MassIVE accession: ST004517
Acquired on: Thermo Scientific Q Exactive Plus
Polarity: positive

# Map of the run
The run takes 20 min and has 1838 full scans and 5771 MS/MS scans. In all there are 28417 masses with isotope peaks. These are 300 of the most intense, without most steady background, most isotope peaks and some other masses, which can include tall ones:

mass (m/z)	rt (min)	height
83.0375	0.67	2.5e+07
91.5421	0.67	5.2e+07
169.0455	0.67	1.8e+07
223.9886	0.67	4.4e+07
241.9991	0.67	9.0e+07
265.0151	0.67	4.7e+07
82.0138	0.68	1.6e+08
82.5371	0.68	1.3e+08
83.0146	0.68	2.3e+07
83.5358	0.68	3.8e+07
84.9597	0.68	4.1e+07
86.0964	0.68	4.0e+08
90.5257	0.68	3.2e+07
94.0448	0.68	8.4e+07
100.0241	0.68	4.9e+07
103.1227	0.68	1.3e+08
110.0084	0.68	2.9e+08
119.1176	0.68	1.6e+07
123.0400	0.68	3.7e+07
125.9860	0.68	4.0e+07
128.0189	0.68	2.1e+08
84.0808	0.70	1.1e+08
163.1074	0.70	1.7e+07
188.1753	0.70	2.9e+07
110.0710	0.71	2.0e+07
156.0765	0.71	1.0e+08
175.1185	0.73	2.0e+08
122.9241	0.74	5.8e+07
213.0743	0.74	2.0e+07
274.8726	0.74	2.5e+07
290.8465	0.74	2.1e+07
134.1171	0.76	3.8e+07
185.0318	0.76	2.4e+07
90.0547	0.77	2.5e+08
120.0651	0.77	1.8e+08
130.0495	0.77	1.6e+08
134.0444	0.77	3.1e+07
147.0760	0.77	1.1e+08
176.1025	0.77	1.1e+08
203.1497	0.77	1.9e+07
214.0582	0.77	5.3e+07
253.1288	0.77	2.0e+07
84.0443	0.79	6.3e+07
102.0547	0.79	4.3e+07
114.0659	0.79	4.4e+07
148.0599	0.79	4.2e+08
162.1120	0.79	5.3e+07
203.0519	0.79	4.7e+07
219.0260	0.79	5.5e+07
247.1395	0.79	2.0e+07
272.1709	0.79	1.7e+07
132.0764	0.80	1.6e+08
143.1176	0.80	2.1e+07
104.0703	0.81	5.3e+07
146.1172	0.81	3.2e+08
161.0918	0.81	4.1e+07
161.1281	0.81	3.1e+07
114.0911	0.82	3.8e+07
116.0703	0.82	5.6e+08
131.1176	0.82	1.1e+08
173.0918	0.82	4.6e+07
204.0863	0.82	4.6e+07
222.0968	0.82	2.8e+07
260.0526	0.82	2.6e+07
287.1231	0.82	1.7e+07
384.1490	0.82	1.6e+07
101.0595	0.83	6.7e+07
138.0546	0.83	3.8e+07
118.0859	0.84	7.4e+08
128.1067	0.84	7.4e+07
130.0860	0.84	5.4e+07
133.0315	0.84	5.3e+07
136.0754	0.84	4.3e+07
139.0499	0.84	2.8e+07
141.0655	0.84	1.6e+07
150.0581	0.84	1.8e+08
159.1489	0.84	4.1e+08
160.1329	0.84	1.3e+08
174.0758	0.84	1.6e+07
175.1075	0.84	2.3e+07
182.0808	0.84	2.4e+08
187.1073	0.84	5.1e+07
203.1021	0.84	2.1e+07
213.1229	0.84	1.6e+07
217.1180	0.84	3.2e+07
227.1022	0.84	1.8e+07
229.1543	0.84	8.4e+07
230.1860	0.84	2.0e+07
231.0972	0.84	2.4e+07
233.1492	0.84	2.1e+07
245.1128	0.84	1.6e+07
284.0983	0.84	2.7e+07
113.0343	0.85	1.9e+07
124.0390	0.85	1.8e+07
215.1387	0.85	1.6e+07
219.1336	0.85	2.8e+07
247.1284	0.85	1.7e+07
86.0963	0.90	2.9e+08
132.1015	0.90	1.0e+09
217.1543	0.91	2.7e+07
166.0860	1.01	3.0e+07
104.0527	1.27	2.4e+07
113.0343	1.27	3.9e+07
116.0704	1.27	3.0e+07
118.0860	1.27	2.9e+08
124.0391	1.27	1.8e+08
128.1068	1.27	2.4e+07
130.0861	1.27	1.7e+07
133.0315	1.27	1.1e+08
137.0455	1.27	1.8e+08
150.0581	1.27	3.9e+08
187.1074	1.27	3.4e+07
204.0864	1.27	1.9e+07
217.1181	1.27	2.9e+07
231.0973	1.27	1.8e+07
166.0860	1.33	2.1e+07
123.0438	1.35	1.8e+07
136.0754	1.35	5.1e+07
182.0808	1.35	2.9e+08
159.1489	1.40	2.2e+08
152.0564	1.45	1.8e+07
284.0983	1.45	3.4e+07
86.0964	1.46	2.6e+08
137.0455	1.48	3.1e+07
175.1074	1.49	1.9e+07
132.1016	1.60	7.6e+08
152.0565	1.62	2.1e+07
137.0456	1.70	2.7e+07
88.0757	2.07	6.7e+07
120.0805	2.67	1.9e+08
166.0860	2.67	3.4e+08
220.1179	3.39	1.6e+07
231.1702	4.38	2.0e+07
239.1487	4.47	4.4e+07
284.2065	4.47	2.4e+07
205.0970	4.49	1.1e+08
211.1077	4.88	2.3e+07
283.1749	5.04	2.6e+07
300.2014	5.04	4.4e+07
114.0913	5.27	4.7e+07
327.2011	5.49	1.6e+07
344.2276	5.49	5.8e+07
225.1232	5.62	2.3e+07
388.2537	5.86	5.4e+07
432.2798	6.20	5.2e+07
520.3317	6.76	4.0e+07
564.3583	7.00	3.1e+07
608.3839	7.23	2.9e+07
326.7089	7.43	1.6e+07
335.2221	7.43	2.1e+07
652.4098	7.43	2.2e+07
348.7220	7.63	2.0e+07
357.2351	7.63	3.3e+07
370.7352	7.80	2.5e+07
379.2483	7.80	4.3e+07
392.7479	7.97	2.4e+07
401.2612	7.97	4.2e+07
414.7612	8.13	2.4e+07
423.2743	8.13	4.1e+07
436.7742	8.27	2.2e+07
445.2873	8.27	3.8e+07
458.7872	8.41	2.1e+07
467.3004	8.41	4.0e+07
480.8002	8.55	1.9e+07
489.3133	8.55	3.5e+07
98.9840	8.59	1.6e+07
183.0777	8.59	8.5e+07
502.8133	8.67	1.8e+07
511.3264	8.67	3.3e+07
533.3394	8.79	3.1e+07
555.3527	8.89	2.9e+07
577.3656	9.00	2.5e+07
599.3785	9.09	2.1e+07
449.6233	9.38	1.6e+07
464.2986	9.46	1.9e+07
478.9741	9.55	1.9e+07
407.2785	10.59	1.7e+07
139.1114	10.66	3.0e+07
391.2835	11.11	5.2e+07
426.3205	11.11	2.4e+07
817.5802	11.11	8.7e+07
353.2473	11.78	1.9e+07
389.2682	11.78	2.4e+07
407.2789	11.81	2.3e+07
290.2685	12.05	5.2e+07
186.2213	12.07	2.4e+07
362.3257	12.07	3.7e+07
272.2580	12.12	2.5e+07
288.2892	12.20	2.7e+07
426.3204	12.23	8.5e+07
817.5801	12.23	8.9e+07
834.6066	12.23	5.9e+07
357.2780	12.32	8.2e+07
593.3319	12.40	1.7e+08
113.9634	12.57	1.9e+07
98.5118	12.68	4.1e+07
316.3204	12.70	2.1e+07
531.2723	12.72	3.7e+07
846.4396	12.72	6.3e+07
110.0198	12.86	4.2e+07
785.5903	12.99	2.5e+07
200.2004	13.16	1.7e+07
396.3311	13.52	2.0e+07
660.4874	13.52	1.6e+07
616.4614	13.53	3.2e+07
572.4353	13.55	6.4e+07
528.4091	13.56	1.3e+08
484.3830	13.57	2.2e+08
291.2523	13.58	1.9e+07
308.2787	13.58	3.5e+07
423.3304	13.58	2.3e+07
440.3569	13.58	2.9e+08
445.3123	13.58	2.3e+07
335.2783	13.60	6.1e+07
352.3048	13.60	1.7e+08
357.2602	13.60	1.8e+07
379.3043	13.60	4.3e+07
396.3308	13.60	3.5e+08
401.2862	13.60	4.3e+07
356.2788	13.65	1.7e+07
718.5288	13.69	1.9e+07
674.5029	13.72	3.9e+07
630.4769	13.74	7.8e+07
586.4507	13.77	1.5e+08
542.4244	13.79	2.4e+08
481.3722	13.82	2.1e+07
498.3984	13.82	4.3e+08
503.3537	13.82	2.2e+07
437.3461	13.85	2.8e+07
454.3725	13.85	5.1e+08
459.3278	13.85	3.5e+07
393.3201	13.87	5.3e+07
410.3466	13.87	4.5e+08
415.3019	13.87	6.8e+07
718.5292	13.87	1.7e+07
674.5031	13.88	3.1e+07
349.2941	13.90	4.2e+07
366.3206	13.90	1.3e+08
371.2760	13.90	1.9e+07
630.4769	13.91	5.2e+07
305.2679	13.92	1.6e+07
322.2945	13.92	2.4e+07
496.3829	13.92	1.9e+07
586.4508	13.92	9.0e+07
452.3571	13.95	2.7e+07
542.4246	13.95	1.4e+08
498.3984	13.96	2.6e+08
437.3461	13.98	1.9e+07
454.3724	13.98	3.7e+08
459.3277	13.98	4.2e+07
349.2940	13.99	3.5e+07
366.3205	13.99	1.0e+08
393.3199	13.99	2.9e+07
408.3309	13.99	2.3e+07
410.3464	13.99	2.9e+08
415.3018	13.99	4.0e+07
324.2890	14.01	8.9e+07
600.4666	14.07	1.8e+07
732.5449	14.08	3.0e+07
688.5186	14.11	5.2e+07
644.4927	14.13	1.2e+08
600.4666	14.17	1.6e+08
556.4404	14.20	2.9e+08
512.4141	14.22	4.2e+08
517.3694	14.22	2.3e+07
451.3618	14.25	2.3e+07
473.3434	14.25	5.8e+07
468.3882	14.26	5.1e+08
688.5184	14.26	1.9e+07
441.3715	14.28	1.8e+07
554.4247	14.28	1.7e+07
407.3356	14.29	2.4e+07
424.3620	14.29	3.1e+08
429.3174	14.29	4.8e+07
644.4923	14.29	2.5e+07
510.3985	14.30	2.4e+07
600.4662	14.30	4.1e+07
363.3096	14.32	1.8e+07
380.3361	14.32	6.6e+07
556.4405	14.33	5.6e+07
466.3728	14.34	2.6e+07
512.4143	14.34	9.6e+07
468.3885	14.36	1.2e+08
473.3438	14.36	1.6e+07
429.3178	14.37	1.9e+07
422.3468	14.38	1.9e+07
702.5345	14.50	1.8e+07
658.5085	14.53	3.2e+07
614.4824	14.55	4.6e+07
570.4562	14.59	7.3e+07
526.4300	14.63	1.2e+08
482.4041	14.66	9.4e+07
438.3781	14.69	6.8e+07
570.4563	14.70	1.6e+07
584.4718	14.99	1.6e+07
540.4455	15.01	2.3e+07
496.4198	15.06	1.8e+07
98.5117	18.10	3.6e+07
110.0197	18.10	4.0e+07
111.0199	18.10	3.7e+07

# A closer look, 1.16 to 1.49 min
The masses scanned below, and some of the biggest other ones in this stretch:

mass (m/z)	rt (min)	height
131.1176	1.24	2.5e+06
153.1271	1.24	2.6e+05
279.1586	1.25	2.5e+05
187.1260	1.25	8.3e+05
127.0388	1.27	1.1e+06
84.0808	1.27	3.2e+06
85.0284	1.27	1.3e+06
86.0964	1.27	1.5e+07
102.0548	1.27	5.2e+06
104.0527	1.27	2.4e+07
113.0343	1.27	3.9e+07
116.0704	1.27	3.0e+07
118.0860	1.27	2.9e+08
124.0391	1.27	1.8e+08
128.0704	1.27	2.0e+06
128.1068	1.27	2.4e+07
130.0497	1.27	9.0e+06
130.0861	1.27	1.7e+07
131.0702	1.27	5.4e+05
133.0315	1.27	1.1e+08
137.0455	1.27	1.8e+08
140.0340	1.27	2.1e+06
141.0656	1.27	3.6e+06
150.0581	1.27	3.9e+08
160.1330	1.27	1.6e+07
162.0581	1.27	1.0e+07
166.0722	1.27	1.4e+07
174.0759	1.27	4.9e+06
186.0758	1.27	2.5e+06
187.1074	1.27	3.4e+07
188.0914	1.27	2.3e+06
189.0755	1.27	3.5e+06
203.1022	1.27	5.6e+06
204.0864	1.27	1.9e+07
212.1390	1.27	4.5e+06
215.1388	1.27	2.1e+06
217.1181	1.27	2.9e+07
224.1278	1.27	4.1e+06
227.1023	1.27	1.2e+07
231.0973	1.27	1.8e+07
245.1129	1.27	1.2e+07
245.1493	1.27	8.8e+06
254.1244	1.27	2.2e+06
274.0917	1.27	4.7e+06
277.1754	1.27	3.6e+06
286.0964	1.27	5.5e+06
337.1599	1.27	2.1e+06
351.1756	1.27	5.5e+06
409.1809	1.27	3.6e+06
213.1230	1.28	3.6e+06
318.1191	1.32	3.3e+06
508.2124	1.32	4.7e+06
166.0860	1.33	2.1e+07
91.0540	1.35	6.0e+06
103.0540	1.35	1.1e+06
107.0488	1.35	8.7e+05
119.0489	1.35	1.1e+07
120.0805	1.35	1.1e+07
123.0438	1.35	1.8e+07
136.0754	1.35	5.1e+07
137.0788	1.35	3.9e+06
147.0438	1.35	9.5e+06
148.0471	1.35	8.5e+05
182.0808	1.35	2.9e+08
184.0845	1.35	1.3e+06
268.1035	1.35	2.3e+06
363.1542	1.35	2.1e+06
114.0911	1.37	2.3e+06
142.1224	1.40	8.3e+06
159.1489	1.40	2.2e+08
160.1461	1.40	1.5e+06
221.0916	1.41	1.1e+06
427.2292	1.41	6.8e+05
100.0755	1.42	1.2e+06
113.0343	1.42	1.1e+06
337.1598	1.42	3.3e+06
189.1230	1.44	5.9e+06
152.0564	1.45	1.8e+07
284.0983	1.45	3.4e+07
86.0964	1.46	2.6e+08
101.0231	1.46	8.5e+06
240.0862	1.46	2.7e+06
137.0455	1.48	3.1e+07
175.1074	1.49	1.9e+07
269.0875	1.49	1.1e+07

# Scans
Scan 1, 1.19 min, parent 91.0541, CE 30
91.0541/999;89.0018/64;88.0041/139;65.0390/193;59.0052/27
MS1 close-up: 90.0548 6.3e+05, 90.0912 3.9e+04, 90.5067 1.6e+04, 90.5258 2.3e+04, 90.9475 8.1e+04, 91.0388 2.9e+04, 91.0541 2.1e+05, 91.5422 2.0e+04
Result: Ion formula probably C7H7+.

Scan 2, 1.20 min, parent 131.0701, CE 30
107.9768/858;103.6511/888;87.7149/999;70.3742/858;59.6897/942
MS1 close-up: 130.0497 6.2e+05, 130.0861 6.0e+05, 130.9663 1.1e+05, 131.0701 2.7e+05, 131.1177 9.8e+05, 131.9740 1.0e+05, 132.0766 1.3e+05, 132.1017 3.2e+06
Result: Ion formula probably C6H11O3+. This scan alone may not settle the call. Much of the strong signal is not assigned to this ion. The spectrum may be mixed.

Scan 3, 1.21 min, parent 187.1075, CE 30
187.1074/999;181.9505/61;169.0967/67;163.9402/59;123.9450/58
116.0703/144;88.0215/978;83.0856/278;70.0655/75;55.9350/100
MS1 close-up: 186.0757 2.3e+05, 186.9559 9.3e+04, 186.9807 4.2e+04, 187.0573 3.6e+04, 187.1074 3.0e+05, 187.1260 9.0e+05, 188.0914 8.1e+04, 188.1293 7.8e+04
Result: Ion formula probably C8H15N2O3+. The spectrum may be mixed.

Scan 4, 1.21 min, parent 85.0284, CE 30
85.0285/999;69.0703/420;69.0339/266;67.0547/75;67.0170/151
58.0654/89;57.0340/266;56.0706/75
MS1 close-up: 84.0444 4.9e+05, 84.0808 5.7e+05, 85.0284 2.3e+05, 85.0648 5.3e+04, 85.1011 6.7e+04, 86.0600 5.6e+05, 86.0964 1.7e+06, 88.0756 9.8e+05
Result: Ion formula probably C4H5O2+. This scan alone may not settle the call. The spectrum may be mixed.

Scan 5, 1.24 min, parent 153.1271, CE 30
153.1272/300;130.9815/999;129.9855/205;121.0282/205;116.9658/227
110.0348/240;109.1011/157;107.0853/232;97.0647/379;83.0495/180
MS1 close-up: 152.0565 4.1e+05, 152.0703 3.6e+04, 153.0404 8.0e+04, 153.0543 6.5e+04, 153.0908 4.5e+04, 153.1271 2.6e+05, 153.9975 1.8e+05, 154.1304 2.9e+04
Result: The ion is C10H17O+. The spectrum may be mixed.

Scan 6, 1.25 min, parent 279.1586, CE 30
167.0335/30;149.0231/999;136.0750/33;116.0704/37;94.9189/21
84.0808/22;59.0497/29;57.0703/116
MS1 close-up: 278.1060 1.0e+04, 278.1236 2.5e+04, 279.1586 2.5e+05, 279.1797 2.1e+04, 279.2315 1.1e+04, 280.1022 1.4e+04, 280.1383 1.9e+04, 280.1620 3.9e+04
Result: Ion C16H23O4+, likely [M+H]+ of C16H22O4; structure open.
Peak assignments: 57.0703 = C4H9+ | 149.0231 = C8H5O3+ (loss of C8H18O)

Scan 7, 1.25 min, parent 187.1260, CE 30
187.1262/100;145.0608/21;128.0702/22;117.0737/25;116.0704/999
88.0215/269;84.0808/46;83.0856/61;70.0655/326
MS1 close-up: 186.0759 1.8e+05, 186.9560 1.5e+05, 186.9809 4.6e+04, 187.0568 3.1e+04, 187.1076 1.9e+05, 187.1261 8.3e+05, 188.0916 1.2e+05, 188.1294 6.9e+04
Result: Ion formula probably C9H19N2S+. Much of the strong signal is not assigned to this ion.

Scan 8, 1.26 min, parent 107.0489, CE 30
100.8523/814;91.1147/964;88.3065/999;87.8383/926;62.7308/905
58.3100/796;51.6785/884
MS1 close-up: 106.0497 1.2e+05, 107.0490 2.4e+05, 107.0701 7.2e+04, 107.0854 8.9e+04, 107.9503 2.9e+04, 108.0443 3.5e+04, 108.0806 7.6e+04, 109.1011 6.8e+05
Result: The ion is C7H7O+. Possibly formed in the source. Much of the strong signal is not assigned to this ion.

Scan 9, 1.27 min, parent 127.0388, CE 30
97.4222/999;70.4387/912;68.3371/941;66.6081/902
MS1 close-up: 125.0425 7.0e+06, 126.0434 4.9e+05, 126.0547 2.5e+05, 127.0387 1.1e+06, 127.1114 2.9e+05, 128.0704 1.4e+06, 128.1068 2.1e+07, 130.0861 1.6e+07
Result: Ion formula probably C6H7O3+. Another ion of the same compound would help confirm this. Much of the strong signal is not assigned to this ion.

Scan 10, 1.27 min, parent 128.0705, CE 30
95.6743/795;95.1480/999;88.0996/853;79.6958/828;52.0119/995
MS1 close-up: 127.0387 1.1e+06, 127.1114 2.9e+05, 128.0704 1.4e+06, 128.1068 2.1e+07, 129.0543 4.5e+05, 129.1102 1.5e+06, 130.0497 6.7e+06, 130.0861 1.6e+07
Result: The ion is C6H10NO2+. Possibly formed in the source. Much of the strong signal is not assigned to this ion. The spectrum may be mixed.

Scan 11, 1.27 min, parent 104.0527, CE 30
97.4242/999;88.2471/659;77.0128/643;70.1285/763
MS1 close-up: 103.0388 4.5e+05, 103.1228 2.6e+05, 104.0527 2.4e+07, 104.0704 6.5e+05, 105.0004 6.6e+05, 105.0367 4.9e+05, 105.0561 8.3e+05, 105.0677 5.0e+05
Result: The ion is C4H10NS+. Possibly formed in the source. Much of the strong signal is not assigned to this ion.

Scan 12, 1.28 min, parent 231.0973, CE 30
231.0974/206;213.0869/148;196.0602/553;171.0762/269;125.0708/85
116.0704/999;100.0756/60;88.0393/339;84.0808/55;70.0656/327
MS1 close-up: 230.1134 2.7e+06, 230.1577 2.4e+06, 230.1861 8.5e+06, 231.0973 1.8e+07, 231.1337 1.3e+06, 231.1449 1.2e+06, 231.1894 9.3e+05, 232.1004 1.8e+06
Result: [M+H]+ of C9H14N2O5; a weak lead is Aspartyl-proline, NC(CC(=O)O)C(=O)N1CCCC1C(=O)O or something close to it. Class: Carboxylic acids and derivatives.
Peak assignments: 70.0656 = C4H8N+ (loss of C5H7NO5) | 84.0808 = C5H10N+ (loss of C4H5NO5) | 88.0393 = C3H6NO2+ (loss of C6H9NO3) | 100.0756 = C5H10NO+ (loss of C4H5NO4) | 116.0704 = C5H10NO2+ (loss of C4H5NO3) | 125.0708 = C6H9N2O+ (loss of C3H6O4) | 171.0762 = C7H11N2O3+ (loss of C2H4O2) | 196.0602 = C9H10NO4+ (loss of H2O + NH3) | 213.0869 = C9H13N2O4+ (loss of H2O) | 231.0974 = C9H15N2O5+ (precursor)

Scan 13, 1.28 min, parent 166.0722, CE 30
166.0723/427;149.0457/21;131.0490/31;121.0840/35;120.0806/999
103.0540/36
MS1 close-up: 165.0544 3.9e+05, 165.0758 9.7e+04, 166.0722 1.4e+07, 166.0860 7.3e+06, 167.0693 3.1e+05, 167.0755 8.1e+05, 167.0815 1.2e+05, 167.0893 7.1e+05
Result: Ion formula probably C6H8N5O+. Much of the strong signal is not assigned to this ion.

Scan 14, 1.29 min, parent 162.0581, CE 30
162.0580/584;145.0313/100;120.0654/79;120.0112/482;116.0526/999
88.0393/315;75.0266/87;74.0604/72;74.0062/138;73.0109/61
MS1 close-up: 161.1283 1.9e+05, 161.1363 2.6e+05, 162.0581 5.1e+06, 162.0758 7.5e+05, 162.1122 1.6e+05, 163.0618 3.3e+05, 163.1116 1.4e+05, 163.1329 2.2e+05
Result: Tentatively S-allyl-L-cysteine, C=CCSCC(N)C(=O)O (C6H11NO2S, [M+H]+). Class: Carboxylic acids and derivatives.
Peak assignments: 73.0109 = C3H5S+ (loss of C3H7NO2) | 74.0062 = C2H4NS+ (loss of C4H8O2) | 74.0604 = C3H8NO+ (loss of C3H4OS) | 75.0266 = C3H7S+ (loss of C3H5NO2) | 88.0393 = C3H6NO2+ (loss of C3H6S) | 116.0526 = C5H10NS+ (loss of CH2O2) | 120.0112 = C3H6NO2S+ (loss of C3H6) | 145.0313 = C6H9O2S+ (loss of NH3) | 162.0580 = C6H12NO2S+ (precursor)
Candidates for C6H11NO2S [M+H]+, with the chance of each: S-allyl-L-cysteine, C=CCSCC(N)C(=O)O: 57% | 6-methylthiomorpholine-3-carboxylic acid, CC1CNC(C(=O)O)CS1: 5% | 5-methylthiomorpholine-3-carboxylic acid, CC1CSCC(C(=O)O)N1: 3% | other: 35%

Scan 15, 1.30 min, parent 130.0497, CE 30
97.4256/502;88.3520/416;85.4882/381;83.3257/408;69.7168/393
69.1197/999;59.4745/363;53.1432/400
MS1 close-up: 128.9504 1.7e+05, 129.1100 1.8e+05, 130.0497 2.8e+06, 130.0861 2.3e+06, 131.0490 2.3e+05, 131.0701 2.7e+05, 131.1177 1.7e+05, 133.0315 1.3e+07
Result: Ion formula probably C5H8NO3+. Possibly formed in the source. Much of the strong signal is not assigned to this ion.

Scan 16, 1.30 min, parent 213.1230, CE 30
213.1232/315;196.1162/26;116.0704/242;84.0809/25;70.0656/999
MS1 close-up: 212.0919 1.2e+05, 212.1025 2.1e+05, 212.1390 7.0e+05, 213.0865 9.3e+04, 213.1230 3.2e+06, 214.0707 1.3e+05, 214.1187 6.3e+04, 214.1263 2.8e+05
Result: Likely Pro-Pro, O=C(O)C1CCCN1C(=O)C1CCCN1 or a close isomer (C10H16N2O3, [M+H]+). Class: Carboxylic acids and derivatives.
Peak assignments: 70.0656 = C4H8N+ (loss of C6H9NO3) | 116.0704 = C5H10NO2+ (loss of C5H7NO) | 213.1232 = C10H17N2O3+ (precursor)

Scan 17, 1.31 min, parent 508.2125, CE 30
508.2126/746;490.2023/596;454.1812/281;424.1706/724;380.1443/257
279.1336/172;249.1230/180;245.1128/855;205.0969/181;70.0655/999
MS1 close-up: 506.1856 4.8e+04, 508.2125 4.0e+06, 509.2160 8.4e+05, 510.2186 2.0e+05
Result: Ion C20H34N3O12+, likely [M+H]+ of C20H33N3O12; structure open.
Peak assignments: 70.0655 = C4H8N+ | 205.0969 = C11H13N2O2+ | 245.1128 = C10H17N2O5+ | 249.1230 = C13H17N2O3+ | 279.1336 = C14H19N2O4+ | 380.1443 = C17H22N3O7+ | 424.1706 = C19H26N3O8+ | 454.1812 = C20H28N3O9+ (loss of 3 H2O) | 490.2023 = C20H32N3O11+ (loss of H2O) | 508.2126 = C20H34N3O12+ (precursor)
Candidates for C20H33N3O12 [M+H]+, with the chance of each: CC(O)C(NCC(=O)C(O)C(O)C(O)CO)C(=O)N1CCCC1C(=O)NC(CCC(=O)O)C(=O)O (in silico): 13% | other: 87%

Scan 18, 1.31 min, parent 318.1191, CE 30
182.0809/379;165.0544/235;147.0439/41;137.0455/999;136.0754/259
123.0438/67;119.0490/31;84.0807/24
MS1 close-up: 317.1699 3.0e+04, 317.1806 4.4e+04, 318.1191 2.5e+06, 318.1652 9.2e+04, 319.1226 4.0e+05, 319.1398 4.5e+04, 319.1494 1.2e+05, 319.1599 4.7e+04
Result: Candidate ion formulas, none certain: C14H16N5O4+ 0.83; C14H24NO3S2+ 0.17. The first would be C14H15N5O4 as [M+H]+. Assuming C14H16N5O4+: assigned product ions: 182.0809 C9H12NO3+, 165.0544 C9H9O3+, 147.0439 C9H7O2+, 137.0455 C5H5N4O+, 136.0754 C8H10NO+, 123.0438 C7H7O2+.

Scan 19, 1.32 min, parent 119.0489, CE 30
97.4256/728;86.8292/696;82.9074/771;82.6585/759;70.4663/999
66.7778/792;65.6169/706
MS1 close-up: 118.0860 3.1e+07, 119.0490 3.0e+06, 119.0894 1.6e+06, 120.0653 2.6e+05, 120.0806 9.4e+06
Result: The ion is C8H7O+. Possibly formed in the source. Much of the strong signal is not assigned to this ion.

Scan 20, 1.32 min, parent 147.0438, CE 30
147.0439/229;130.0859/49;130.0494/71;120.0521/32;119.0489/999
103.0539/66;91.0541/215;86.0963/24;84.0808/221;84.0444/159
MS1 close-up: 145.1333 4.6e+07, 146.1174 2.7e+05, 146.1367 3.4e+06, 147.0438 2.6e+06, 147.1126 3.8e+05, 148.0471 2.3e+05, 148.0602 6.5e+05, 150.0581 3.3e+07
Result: Precursor loses CO to 119.0489. By mass alone: 103.0539 C8H7+, 91.0541 C7H7+, 84.0808 C5H10N+, 84.0444 C4H6NO+. Possible markers: 91.0541 (benzyl or tropylium), 84.0808 (lysine or pipecolate immonium), 84.0444 (glutamate or glutamine fragment).

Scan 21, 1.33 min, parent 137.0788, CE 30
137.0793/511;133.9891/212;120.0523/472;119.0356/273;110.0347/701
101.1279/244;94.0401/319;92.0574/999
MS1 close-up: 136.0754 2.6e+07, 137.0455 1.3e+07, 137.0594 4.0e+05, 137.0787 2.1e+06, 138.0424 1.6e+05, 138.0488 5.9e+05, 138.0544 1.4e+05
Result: The ion is C8H10NO+. What was isolated is the M+1 isotope of that ion. The spectrum may be mixed.

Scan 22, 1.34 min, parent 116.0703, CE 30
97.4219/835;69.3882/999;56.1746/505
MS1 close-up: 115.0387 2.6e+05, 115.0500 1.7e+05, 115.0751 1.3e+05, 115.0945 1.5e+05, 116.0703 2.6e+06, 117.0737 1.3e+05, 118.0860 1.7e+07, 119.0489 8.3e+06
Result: Elutes with scan 12, which has this ion among its fragments, so it may be a piece formed before the scan. Going by this scan only: The ion is C5H10NO2+. Possibly formed in the source. Much of the strong signal is not assigned to this ion.

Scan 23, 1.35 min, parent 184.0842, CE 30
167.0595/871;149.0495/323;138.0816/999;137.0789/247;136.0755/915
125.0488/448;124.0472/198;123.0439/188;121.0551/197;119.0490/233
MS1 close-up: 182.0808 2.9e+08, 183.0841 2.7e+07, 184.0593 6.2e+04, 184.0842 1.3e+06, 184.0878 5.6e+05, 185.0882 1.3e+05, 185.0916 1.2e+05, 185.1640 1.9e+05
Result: Ion formula probably C6H15KN3O+. Another ion of the same compound would help confirm this.

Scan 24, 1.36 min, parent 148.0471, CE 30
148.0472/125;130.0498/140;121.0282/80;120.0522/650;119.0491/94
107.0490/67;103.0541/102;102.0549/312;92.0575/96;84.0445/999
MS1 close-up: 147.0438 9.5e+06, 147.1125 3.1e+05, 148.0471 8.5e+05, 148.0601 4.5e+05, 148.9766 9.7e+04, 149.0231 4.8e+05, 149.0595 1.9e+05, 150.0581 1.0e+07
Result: The ion is C9H7O2+. What was isolated is the M+1 isotope of that ion.

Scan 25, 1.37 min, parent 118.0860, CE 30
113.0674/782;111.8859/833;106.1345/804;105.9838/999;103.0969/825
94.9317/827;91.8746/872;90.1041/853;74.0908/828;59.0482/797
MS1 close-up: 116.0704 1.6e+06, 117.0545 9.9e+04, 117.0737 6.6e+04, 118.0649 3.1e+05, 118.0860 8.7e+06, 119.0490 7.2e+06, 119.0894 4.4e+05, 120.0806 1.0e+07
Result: Ion formula probably C5H12NO2+. Much of the strong signal is not assigned to this ion.

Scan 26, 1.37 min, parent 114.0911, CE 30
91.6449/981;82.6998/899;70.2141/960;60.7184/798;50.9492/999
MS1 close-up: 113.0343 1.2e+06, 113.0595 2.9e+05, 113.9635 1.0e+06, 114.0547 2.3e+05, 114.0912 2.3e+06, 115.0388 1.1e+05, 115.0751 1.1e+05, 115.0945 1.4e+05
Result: The ion is C6H12NO+. This scan alone may not settle the call. Much of the strong signal is not assigned to this ion.

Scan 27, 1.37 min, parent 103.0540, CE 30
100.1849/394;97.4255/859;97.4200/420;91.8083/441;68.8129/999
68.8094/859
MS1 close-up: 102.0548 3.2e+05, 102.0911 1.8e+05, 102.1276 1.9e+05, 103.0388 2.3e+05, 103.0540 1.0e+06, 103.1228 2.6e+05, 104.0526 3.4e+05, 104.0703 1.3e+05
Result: Ion formula probably C8H7+. Another ion of the same compound would help confirm this. Much of the strong signal is not assigned to this ion.

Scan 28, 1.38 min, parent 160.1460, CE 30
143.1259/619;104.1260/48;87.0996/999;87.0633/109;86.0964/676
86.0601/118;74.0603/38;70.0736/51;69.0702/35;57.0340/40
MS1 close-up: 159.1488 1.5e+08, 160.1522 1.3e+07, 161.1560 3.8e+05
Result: By mass alone: 86.0964 C5H12N+, 86.0601 C4H8NO+. Possible markers: 86.0964 (leucine or isoleucine immonium). The spectrum may be mixed.

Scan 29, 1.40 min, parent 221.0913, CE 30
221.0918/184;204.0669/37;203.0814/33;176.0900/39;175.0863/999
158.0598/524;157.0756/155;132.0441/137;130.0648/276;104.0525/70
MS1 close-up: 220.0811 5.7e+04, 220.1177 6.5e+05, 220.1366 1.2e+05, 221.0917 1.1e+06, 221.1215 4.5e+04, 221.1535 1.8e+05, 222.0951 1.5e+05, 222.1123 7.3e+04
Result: Tentatively Oxindolylalanine, NC(CC1C(=O)Nc2ccccc21)C(=O)O (C11H12N2O3, [M+H]+). Class: Indoles and derivatives.
Peak assignments: 130.0648 = C9H8N+ (loss of C2H5NO3) | 132.0441 = C8H6NO+ (loss of C3H7NO2) | 157.0756 = C10H9N2+ (loss of CH2O2 + H2O) | 158.0598 = C10H8NO+ (loss of CH5NO2) | 175.0863 = C10H11N2O+ (loss of CH2O2) | 221.0918 = C11H13N2O3+ (precursor)
Candidates for C11H12N2O3 [M+H]+, with the chance of each: Oxindolylalanine, NC(CC1C(=O)Nc2ccccc21)C(=O)O: 63% | O=C(O)C1CC2c3ccccc3NOC2N1: 4% | 2-(3-amino-2-oxo-3,4-dihydro-1H-quinolin-4-yl)acetic acid, NC1C(=O)Nc2ccccc2C1CC(=O)O: 4% | O=C(O)C1CC2(O)c3ccccc3NC2N1: 3% | other: 26%

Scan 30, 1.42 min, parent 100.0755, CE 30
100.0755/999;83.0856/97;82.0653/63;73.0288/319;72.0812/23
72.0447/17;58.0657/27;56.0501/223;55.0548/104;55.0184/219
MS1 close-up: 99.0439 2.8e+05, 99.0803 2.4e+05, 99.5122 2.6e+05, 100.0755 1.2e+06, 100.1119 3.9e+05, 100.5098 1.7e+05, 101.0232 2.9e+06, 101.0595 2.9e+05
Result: The ion is C5H10NO+.
Peak assignments: 55.0184 = C3H3O+ (loss of C2H7N) | 55.0548 = C4H7+ (loss of CH3NO) | 56.0501 = C3H6N+ (loss of C2H4O) | 58.0657 = C3H8N+ (loss of C2H2O) | 72.0447 = C3H6NO+ (loss of C2H4) | 72.0812 = C4H10N+ (loss of CO) | 82.0653 = C5H8N+ (loss of H2O) | 100.0755 = C5H10NO+ (precursor)
Candidates for C5H11NO2 [M+H-H2O]+, with the chance of each: 5-aminopentanoate, NCCCCC(=O)O: 12% | other: 88%

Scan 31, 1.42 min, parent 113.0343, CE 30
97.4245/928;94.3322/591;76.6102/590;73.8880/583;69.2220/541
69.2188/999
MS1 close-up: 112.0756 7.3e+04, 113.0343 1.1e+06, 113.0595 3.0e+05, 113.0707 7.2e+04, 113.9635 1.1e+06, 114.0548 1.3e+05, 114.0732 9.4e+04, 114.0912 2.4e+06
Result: The ion is C4H5N2O2+. This scan alone may not settle the call. Much of the strong signal is not assigned to this ion.

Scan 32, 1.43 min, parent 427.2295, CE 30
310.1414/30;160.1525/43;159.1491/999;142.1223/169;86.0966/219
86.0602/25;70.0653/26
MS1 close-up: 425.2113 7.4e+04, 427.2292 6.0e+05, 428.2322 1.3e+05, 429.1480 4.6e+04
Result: Candidate ion formulas, none certain: C18H31N6O6+ 0.40. By mass alone: 159.1491 C8H19N2O+, 142.1223 C8H16NO+, 86.0966 C5H12N+. Possible markers: 86.0966 (leucine or isoleucine immonium).

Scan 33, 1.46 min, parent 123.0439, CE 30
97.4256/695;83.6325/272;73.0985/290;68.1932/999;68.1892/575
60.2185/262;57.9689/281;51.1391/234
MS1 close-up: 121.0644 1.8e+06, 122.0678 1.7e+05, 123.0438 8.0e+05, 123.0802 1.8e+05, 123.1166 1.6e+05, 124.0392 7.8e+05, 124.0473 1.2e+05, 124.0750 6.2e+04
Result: Ion formula probably C7H7O2+. Possibly formed in the source. Much of the strong signal is not assigned to this ion.

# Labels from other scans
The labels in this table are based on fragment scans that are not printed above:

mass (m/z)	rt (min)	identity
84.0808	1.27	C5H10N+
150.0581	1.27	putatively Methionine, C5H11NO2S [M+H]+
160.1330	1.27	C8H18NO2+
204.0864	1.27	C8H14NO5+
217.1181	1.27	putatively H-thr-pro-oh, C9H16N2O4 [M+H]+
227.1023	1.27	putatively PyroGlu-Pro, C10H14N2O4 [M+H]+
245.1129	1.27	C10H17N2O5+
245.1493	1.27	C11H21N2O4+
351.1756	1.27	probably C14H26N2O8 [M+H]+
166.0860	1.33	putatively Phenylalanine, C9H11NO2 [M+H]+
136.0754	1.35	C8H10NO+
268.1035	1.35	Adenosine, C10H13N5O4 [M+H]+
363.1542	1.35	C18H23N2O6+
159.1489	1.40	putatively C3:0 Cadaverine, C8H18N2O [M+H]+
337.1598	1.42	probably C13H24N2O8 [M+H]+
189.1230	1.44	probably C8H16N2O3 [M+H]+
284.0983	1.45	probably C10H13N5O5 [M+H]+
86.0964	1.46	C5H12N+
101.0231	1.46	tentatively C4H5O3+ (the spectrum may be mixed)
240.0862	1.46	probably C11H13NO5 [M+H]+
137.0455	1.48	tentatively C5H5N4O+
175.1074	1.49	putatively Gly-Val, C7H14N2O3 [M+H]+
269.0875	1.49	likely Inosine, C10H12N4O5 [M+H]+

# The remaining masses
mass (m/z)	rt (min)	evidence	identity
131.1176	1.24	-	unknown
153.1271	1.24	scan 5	probably C10H17O+ (the spectrum may be mixed)
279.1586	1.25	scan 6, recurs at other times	probably C16H22O4 [M+H]+ (perhaps background, or a peak's tail)
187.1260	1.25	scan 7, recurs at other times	tentatively C9H19N2S+ (the spectrum may be mixed) (perhaps background, or a peak's tail)
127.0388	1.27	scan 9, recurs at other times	tentatively C6H7O3+ (the spectrum may be mixed) (perhaps background, or a peak's tail)
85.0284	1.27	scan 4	tentatively C4H5O2+ (the spectrum may be mixed)
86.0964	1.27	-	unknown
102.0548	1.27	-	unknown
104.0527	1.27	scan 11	probably C4H10NS+ (the spectrum may be mixed)
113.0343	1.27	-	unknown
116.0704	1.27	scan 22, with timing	C5H10NO2+, probably an in-source fragment of the molecule that gives 231.0973 (tentatively Aspartyl-proline or an isomer)
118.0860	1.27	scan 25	tentatively C5H12NO2+ (the spectrum may be mixed)
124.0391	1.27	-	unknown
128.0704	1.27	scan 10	probably C6H10NO2+ (the spectrum may be mixed)
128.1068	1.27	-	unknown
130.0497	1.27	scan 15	tentatively C5H8NO3+ (the spectrum may be mixed)
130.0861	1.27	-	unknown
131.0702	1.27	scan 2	tentatively C6H11O3+ (the spectrum may be mixed)
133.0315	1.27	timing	probably [M+H-NH3]+ of the molecule that gives 150.0581 (putatively Methionine)
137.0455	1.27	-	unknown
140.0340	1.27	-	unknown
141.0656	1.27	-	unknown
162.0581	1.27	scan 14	tentatively S-allyl-L-cysteine, C6H11NO2S [M+H]+
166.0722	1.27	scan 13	tentatively C6H8N5O+ (the spectrum may be mixed)
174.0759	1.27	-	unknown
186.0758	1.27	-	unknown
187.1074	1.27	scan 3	tentatively C8H15N2O3+ (the spectrum may be mixed)
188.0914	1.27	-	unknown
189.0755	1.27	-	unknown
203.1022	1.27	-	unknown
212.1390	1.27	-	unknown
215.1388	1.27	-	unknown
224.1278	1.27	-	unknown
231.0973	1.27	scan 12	tentatively Aspartyl-proline or an isomer, C9H14N2O5 [M+H]+
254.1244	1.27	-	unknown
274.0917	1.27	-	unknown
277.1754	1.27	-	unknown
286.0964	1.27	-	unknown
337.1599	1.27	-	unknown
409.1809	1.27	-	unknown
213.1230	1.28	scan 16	likely Pro-Pro or an isomer, C10H16N2O3 [M+H]+
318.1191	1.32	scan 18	unknown
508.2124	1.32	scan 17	probably C20H33N3O12 [M+H]+
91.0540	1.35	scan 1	tentatively C7H7+
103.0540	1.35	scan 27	tentatively C8H7+ (the spectrum may be mixed)
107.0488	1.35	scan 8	probably C7H7O+ (the spectrum may be mixed)
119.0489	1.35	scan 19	probably C8H7O+ (the spectrum may be mixed)
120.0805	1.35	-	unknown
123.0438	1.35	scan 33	tentatively C7H7O2+ (the spectrum may be mixed)
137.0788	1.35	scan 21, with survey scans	probably an isotope peak of 136.0754
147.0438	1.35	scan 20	unknown
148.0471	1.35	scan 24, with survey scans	probably an isotope peak of 147.0438
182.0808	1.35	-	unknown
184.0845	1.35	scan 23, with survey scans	probably an isotope peak of 182.0808, and not the ion that its scan alone suggests
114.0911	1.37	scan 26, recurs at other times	probably C6H12NO+ (the spectrum may be mixed) (perhaps background, or a peak's tail)
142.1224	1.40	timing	probably [M+H-NH3]+ of the molecule that gives 159.1489 (putatively C3:0 Cadaverine)
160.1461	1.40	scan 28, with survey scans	probably an isotope peak of 159.1489
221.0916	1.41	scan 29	tentatively Oxindolylalanine, C11H12N2O3 [M+H]+
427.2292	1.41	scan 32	unknown
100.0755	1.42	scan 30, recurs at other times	C5H10NO+ (perhaps background, or a peak's tail)
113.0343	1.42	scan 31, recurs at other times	probably C4H5N2O2+ (the spectrum may be mixed) (perhaps background, or a peak's tail)
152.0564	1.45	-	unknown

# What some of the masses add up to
- At 1.27 min, 2 masses probably come from one molecule, putatively Methionine (C5H11NO2S): 150.0581 [M+H]+ and 133.0315 [M+H-NH3]+.
- At 1.27 min, 2 masses probably come from one molecule, tentatively Aspartyl-proline or an isomer (C9H14N2O5): 231.0973 [M+H]+ and 116.0704 fragment.
- At 1.40 min, 2 masses probably come from one molecule, putatively C3:0 Cadaverine (C8H18N2O): 159.1489 [M+H]+ and 142.1224 [M+H-NH3]+.